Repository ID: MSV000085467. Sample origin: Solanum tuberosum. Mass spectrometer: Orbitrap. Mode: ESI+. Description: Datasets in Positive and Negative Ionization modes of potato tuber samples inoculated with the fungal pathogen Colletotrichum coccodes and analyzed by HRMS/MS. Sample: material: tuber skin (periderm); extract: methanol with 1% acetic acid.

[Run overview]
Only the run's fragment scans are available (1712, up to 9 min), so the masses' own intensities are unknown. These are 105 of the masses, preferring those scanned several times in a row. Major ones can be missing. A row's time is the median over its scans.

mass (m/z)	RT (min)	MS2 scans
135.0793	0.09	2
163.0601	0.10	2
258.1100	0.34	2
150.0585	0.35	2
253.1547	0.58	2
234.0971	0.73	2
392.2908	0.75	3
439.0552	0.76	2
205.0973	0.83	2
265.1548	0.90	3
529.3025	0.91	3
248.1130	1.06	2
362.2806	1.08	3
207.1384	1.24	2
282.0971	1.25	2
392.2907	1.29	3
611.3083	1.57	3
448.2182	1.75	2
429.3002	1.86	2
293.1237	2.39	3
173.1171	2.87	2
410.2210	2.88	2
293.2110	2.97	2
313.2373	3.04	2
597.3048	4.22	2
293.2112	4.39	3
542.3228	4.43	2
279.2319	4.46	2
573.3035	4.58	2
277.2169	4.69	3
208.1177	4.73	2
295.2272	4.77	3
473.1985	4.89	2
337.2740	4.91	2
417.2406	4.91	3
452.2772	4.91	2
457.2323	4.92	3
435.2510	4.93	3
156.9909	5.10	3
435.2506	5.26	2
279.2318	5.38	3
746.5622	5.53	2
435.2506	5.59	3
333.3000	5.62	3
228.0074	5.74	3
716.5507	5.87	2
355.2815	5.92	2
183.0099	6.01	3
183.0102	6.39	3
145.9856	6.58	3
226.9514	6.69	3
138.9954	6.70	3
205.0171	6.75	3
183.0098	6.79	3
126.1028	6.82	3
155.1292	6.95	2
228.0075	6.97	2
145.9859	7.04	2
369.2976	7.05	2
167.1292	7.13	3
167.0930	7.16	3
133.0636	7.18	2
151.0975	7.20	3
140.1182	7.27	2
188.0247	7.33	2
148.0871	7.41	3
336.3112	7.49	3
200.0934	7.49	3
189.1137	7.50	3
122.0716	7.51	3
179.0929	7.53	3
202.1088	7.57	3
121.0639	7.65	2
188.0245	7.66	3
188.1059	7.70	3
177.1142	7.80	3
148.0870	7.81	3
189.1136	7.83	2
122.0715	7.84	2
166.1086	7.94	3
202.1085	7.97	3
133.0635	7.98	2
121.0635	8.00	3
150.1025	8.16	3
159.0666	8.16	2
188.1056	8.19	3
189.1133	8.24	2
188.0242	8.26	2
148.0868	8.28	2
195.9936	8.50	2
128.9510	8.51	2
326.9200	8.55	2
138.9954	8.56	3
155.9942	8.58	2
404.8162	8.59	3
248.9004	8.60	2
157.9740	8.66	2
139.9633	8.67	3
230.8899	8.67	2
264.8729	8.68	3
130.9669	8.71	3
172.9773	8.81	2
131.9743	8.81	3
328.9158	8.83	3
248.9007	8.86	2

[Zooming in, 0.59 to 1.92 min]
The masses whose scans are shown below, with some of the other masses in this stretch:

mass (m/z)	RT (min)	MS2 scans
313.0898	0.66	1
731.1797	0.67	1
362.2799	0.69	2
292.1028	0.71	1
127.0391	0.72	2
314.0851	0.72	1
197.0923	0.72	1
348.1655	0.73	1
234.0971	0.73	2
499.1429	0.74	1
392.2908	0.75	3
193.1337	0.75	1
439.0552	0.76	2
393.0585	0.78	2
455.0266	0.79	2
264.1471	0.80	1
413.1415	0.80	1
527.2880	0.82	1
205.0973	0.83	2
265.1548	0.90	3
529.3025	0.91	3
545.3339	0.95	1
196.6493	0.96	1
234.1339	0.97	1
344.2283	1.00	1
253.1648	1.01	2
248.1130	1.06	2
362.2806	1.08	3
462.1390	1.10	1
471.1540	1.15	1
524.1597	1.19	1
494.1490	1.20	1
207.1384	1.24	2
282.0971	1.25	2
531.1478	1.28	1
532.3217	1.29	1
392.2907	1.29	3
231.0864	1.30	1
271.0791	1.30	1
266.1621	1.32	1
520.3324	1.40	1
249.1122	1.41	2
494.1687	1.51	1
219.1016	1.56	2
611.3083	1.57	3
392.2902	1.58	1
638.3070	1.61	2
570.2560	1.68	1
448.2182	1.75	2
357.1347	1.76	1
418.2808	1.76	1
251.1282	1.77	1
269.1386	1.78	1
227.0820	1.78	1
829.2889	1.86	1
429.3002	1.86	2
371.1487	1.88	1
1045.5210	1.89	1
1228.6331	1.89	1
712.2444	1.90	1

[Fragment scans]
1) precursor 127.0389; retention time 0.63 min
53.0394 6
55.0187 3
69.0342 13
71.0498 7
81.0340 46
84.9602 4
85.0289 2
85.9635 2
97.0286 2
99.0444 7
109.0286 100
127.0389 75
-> Ion formula C6H7O3+; adduct and structure open.
Fragment ions:
  53.0394 = C4H5+ (C2H2O3 lost)
  69.0342 = C4H5O+ (C2H2O2 lost)
  71.0498 = C4H7O+ (C2O2 lost)
  81.0340 = C5H5O+ (CH2O2 lost)
  99.0444 = C5H7O2+ (CO lost)
  109.0286 = C6H5O2+ (H2O lost)
  127.0389 = C6H7O3+ precursor

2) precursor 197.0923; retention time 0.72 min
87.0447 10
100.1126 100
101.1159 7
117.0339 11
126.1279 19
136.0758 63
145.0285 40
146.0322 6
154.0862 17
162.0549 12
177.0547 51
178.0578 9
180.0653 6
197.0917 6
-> Ion formula C9H13N2O3+; adduct and structure open. This scan alone may not settle the call. Much of the strong signal is not assigned to this ion.

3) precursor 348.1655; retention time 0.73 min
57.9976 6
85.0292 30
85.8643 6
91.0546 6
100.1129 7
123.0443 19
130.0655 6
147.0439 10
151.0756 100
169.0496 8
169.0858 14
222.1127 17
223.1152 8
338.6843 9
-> [M+NH4]+ of C15H22O8; a weak lead is COc1cc(CCO)ccc1OC1OC(CO)C(O)C(O)C1O or something close to it.
Fragment ions:
  85.0292 = C4H5O2+
  91.0546 = C7H7+
  123.0443 = C7H7O2+
  147.0439 = C9H7O2+
  151.0756 = C9H11O2+ (C6H15NO6 lost)
  169.0496 = C8H9O4+ (C7H17NO4 lost)
  169.0858 = C9H13O3+ (C6H13NO5 lost)
  222.1127 = C12H16NO3+

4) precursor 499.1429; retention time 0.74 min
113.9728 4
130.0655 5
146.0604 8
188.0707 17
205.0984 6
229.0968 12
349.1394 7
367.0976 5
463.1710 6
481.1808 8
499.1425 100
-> Ion formula C20H28NaO13+; adduct and structure open. Another ion of the same compound would help confirm this.

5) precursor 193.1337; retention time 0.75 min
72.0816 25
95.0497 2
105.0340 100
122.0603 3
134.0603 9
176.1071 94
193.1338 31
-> Tentatively Aminobutyl benzamide, NCCCCNC(=O)c1ccccc1 (C11H16N2O, [M+H]+).
Fragment ions:
  72.0816 = C4H10N+ (C7H7NO lost)
  105.0340 = C7H5O+ (C4H12N2 lost)
  134.0603 = C8H8NO+ (C3H9N lost)
  176.1071 = C11H14NO+ (NH3 lost)
  193.1338 = C11H17N2O+ precursor
Possible structures for C11H16N2O [M+H]+ (probability):
  Aminobutyl benzamide, NCCCCNC(=O)c1ccccc1 68%
  none of these 32%

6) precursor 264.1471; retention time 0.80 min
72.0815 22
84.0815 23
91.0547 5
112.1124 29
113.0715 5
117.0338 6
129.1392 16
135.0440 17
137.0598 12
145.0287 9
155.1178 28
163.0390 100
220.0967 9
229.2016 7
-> By mass alone: 129.1392 C7H17N2+, 112.1124 C7H14N+, 84.0815 C5H10N+, 72.0815 C4H10N+. Commonly read as 84.0815 (lysine or pipecolate immonium), though other structures fit. No confident formula. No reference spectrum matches.

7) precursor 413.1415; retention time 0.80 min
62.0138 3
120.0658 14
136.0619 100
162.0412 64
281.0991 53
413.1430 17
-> [M+H]+ of C15H20N6O8, probably N6-Threonylcarbamoyladenosine, CC(O)C(NC(=O)Nc1ncnc2c1ncn2C1OC(CO)C(O)C1O)C(=O)O. Likely class: Purine nucleosides.
Fragment ions:
  120.0658 = C4H10NO3+ from *NC(C(=O)O)C(C)O
  136.0619 = C5H6N5+ protonated adenine
  162.0412 = C6H4N5O+
  413.1430 = C15H21N6O8+ precursor
Possible structures for C15H20N6O8 [M+H]+ (probability):
  N6-Threonylcarbamoyladenosine, CC(O)C(NC(=O)Nc1ncnc2c1ncn2C1OC(CO)C(O)C1O)C(=O)O 76%
  none of these 24%

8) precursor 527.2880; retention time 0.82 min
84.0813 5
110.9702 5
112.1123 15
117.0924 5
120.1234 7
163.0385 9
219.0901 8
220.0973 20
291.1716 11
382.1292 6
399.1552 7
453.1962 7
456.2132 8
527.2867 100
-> Likely formula C28H38N4O6 ([M+H]+, ion C28H39N4O6+). This scan alone may not settle the call.
Fragment ions:
  84.0813 = C5H10N+
  112.1123 = C7H14N+
  163.0385 = C9H7O3+
  219.0901 = C12H13NO3+•
  220.0973 = C12H14NO3+
  291.1716 = C16H23N2O3+
  382.1292 = C21H20NO6+ (C7H19N3 lost)
  399.1552 = C21H23N2O6+ (C7H16N2 lost)
  456.2132 = C24H30N3O6+ (C4H9N lost)
  527.2867 = C28H39N4O6+ precursor
Possible structures for C28H38N4O6 [M+H]+ (probability):
  O=C(C=Cc1ccc(O)c(O)c1)NCCCNCCCCNCCCNC(=O)C=Cc1ccc(O)c(O)c1 45%
  NCCCNCCCCN(CCCNC(=O)C=Cc1ccc(O)c(O)c1)C(=O)C=Cc1ccc(O)c(O)c1 3%
  NCCCN(CCCCN(CCCN)C(=O)C=Cc1ccc(O)c(O)c1)C(=O)C=Cc1ccc(O)c(O)c1 3%
  none of these 49%

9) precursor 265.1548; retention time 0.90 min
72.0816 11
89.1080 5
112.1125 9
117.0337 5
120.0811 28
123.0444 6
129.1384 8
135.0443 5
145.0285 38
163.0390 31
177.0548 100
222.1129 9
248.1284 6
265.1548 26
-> Likely formula C14H20N2O3 ([M+H]+, ion C14H21N2O3+). This scan alone may not settle the call.
Fragment ions:
  72.0816 = C4H10N+ (C10H11NO3 lost)
  89.1080 = C4H13N2+ (C10H8O3 lost)
  112.1125 = C7H14N+ (C7H7NO3 lost)
  117.0337 = C8H5O+ (C6H16N2O2 lost)
  120.0811 = C8H10N+ (C6H11NO3 lost)
  123.0444 = C7H7O2+ (C7H14N2O lost)
  129.1384 = C7H17N2+ (C7H4O3 lost)
  135.0443 = C8H7O2+ (C6H14N2O lost)
  145.0285 = C9H5O2+
  163.0390 = C9H7O3+ (C5H14N2 lost)
  177.0548 = C10H9O3+ (C4H12N2 lost)
  222.1129 = C12H16NO3+ (C2H5N lost)
  248.1284 = C14H18NO3+ (NH3 lost)
  265.1548 = C14H21N2O3+ precursor
Possible structures for C14H20N2O3 [M+H]+ (probability):
  N-(5-aminopentyl)-3-(3,4-dihydroxyphenyl)prop-2-enamide, NCCCCCNC(=O)C=Cc1ccc(O)c(O)c1 (in silico) 18%
  COc1ccc(C=CC(=O)NCCCCN)cc1O 6%
  none of these 76%

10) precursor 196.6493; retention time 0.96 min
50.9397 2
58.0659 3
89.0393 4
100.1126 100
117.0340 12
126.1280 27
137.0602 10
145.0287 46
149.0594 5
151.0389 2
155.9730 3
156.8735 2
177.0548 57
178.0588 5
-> No confident formula. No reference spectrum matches.

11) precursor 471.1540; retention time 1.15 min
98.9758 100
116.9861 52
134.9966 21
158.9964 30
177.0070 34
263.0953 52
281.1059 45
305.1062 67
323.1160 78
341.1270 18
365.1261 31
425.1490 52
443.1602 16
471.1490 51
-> Mass differences fit CO to 443.1602, CH2O2 to 425.1490. No confident formula. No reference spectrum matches.

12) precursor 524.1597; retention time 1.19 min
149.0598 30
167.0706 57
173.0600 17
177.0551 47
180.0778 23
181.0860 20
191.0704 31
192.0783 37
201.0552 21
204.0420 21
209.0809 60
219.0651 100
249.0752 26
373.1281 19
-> Ion formula probably C24H30NO10S+.
Fragment ions:
  149.0598 = C9H9O2+
  167.0706 = C9H11O3+
  173.0600 = C11H9O2+
  177.0551 = C10H9O3+
  180.0778 = C10H12O3+•
  181.0860 = C10H13O3+
  191.0704 = C11H11O3+
  192.0783 = C11H12O3+•
  201.0552 = C12H9O3+
  204.0420 = C11H8O4+•
  209.0809 = C11H13O4+
  219.0651 = C12H11O4+
  249.0752 = C13H13O5+
  373.1281 = C20H21O7+ (C4H9NO3S lost)

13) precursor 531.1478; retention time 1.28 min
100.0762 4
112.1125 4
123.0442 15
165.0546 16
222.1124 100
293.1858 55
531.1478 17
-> Ion formula C24H28NaO12+; adduct and structure open. Another ion of the same compound would help confirm this.

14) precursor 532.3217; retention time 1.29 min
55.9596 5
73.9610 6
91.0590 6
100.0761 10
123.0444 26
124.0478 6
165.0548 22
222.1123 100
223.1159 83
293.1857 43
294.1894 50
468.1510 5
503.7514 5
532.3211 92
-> [M+H]+ of C28H42N4O6, probably Kukoamine A, O=C(CCc1ccc(O)c(O)c1)NCCCNCCCCNCCCNC(=O)CCc1ccc(O)c(O)c1. Likely class: Phenols. The selected precursor is its M+1 isotope peak.

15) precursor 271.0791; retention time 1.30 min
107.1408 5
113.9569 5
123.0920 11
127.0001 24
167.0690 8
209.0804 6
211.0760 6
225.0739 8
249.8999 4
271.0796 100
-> Ion formula probably C10H16NaO7+. This scan alone may not settle the call.
Fragment ions:
  127.0001 = C3H4NaO4+ (C7H12O3 lost)
  167.0690 = C7H12NaO3+ (C3H4O4 lost)
  225.0739 = C9H14NaO5+ (CH2O2 lost)
  271.0796 = C10H16NaO7+ precursor

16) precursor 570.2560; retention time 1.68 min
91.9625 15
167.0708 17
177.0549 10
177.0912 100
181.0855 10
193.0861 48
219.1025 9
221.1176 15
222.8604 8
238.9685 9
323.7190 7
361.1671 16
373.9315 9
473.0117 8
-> [M+NH4]+ of C27H36O12; a weak lead is COc1cc(C2Oc3c(OC)cc(CCCO)cc3C2COC2OC(CO)C(O)C(O)C2O)cc(OC)c1O or something close to it.
Fragment ions:
  167.0708 = C9H11O3+
  177.0549 = C10H9O3+
  177.0912 = C11H13O2+
  181.0855 = C10H13O3+
  193.0861 = C11H13O3+
  219.1025 = C13H15O3+
  221.1176 = C13H17O3+
  361.1671 = C20H25O6+
Possible structures for C27H36O12 [M+NH4]+ (probability):
  COc1cc(C2Oc3c(OC)cc(CCCO)cc3C2COC2OC(CO)C(O)C(O)C2O)cc(OC)c1O 24%
  none of these 76%

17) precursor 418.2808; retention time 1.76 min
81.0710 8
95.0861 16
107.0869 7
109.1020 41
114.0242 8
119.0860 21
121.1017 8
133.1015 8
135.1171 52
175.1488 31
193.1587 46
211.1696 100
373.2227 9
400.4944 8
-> Likely formula C21H36O7 ([M+NH4]+, ion C21H40NO7+).
Fragment ions:
  81.0710 = C6H9+
  95.0861 = C7H11+
  109.1020 = C8H13+
  119.0860 = C9H11+
  121.1017 = C9H13+
  133.1015 = C10H13+
  135.1171 = C10H15+
  175.1488 = C13H19+
  193.1587 = C13H21O+
  211.1696 = C13H23O2+
  373.2227 = C19H33O7+ (C2H7N lost)

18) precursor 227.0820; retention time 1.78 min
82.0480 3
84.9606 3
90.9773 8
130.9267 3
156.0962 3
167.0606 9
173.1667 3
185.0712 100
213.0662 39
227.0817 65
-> Tentatively methyl 9H-pyrido[3,4-b]indole-3-carboxylate, COC(=O)c1cc2c(cn1)[nH]c1ccccc12 (C13H10N2O2, [M+H]+).
Fragment ions:
  167.0606 = C11H7N2+ (C2H4O2 lost)
  185.0712 = C11H9N2O+ (C2H2O lost)
  213.0662 = C12H9N2O2+ (CH2 lost)
  227.0817 = C13H11N2O2+ precursor
Possible structures for C13H10N2O2 [M+H]+ (probability):
  methyl 9H-pyrido[3,4-b]indole-3-carboxylate, COC(=O)c1cc2c(cn1)[nH]c1ccccc12 63%
  COC(=O)c1nccc2c1[nH]c1ccccc12 12%
  none of these 25%

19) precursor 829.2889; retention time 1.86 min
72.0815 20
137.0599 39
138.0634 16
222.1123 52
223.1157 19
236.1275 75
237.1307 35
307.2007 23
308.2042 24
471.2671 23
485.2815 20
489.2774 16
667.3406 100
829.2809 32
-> By mass alone: 72.0815 C4H10N+. No confident formula. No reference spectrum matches.

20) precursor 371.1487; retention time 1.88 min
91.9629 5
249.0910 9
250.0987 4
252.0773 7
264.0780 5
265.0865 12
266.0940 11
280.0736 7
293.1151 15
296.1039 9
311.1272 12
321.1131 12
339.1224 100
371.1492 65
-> Likely formula C21H22O6 ([M+H]+, ion C21H23O6+).
Fragment ions:
  249.0910 = C17H13O2+ (C4H10O4 lost)
  265.0865 = C17H13O3+ (C4H10O3 lost)
  266.0940 = C17H14O3+•
  311.1272 = C19H19O4+ (C2H4O2 lost)
  321.1131 = C20H17O4+
  339.1224 = C20H19O5+ (CH4O lost)
  371.1492 = C21H23O6+ precursor

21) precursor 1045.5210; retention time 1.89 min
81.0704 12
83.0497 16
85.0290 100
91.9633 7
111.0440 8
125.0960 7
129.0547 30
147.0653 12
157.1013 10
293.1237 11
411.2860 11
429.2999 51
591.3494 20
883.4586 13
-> [M+H]+ of C51H80O22; a weak lead is CC(C(=O)CCC(C)COC1OC(CO)C(O)C(O)C1O)=C1C(=O)CC2C3CC=C4CC(OC5OC(CO)C(OC6OC(C)C(O)C(O)C6O)C(O)C5OC5OC(C)C(O)C(O)C5O)CCC4(C)C3CCC12C or something close to it.
Fragment ions:
  81.0704 = C6H9+
  83.0497 = C5H7O+
  85.0290 = C4H5O2+
  111.0440 = C6H7O2+
  125.0960 = C8H13O+
  129.0547 = C6H9O3+
  147.0653 = C6H11O4+
  157.1013 = C12H13+
  293.1237 = C12H21O8+
  429.2999 = C27H41O4+
  883.4586 = C41H71O20+ (C10H10O2 lost)

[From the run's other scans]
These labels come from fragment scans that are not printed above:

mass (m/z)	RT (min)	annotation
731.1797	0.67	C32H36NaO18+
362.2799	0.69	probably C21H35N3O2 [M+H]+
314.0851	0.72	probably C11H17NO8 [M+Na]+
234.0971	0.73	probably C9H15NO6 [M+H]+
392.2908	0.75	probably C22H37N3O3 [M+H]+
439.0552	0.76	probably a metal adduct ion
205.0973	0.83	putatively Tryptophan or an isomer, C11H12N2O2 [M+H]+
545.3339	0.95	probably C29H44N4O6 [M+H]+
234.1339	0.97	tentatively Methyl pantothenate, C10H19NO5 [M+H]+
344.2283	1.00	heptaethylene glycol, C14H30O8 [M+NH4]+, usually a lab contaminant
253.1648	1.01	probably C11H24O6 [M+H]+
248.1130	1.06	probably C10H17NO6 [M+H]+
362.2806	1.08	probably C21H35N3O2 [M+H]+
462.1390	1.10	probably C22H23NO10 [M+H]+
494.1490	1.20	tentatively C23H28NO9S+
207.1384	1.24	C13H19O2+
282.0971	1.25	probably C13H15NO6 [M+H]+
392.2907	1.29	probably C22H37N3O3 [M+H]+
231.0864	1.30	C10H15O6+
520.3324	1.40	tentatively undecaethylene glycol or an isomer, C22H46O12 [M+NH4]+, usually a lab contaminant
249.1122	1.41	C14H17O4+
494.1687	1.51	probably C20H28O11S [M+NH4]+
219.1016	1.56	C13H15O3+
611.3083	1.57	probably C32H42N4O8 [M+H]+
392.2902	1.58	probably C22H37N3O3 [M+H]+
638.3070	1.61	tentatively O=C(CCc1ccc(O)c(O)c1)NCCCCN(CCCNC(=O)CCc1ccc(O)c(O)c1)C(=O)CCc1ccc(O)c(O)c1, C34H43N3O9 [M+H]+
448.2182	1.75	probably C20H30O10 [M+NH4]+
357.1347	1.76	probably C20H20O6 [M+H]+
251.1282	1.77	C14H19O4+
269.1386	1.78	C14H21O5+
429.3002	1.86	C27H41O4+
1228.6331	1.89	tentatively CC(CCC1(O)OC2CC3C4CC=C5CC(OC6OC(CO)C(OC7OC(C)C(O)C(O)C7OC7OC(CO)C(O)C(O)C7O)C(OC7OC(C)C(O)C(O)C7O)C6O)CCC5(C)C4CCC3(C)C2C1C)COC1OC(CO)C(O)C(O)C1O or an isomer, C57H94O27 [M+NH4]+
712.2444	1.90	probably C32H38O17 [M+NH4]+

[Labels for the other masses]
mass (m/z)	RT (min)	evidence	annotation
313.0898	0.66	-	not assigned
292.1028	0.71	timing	probably [M+H]+ of the molecule that gives 314.0851 (C11H17NO8)
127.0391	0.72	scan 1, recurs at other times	C6H7O3+ (perhaps background, or a peak's tail)
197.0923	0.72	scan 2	probably C9H13N2O3+ (the spectrum may be mixed)
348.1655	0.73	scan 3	tentatively COc1cc(CCO)ccc1OC1OC(CO)C(O)C(O)C1O or an isomer, C15H22O8 [M+NH4]+
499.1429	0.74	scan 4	probably C20H28NaO13+
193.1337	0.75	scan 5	tentatively Aminobutyl benzamide, C11H16N2O [M+H]+
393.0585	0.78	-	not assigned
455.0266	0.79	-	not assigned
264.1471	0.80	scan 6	not assigned
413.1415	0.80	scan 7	likely N6-Threonylcarbamoyladenosine, C15H20N6O8 [M+H]+
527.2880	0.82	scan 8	probably C28H38N4O6 [M+H]+
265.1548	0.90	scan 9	probably C14H20N2O3 [M+H]+
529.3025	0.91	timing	probably [2M+H]+ of the molecule that gives 265.1548 (C14H20N2O3)
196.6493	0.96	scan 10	not assigned
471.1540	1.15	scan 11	not assigned
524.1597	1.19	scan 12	tentatively C24H30NO10S+
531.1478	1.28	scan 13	probably C24H28NaO12+
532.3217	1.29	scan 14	perhaps an isotope peak of C28H43N4O6+
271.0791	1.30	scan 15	tentatively C10H16NaO7+
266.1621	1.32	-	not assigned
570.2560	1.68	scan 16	tentatively COc1cc(C2Oc3c(OC)cc(CCCO)cc3C2COC2OC(CO)C(O)C(O)C2O)cc(OC)c1O or an isomer, C27H36O12 [M+NH4]+
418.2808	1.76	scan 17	probably C21H36O7 [M+NH4]+
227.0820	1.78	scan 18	tentatively methyl 9H-pyrido[3,4-b]indole-3-carboxylate, C13H10N2O2 [M+H]+
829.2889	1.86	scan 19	not assigned
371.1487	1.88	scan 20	probably C21H22O6 [M+H]+
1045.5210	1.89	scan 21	tentatively CC(C(=O)CCC(C)COC1OC(CO)C(O)C(O)C1O)=C1C(=O)CC2C3CC=C4CC(OC5OC(CO)C(OC6OC(C)C(O)C(O)C6O)C(O)C5OC5OC(C)C(O)C(O)C5O)CCC4(C)C3CCC12C or an isomer, C51H80O22 [M+H]+

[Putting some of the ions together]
- At 0.72 min, 2 masses probably come from one molecule, C11H17NO8: 314.0851 [M+Na]+ and 292.1028 [M+H]+.
- At 0.90 min, 2 masses probably come from one molecule, C14H20N2O3: 265.1548 [M+H]+ and 529.3025 [2M+H]+.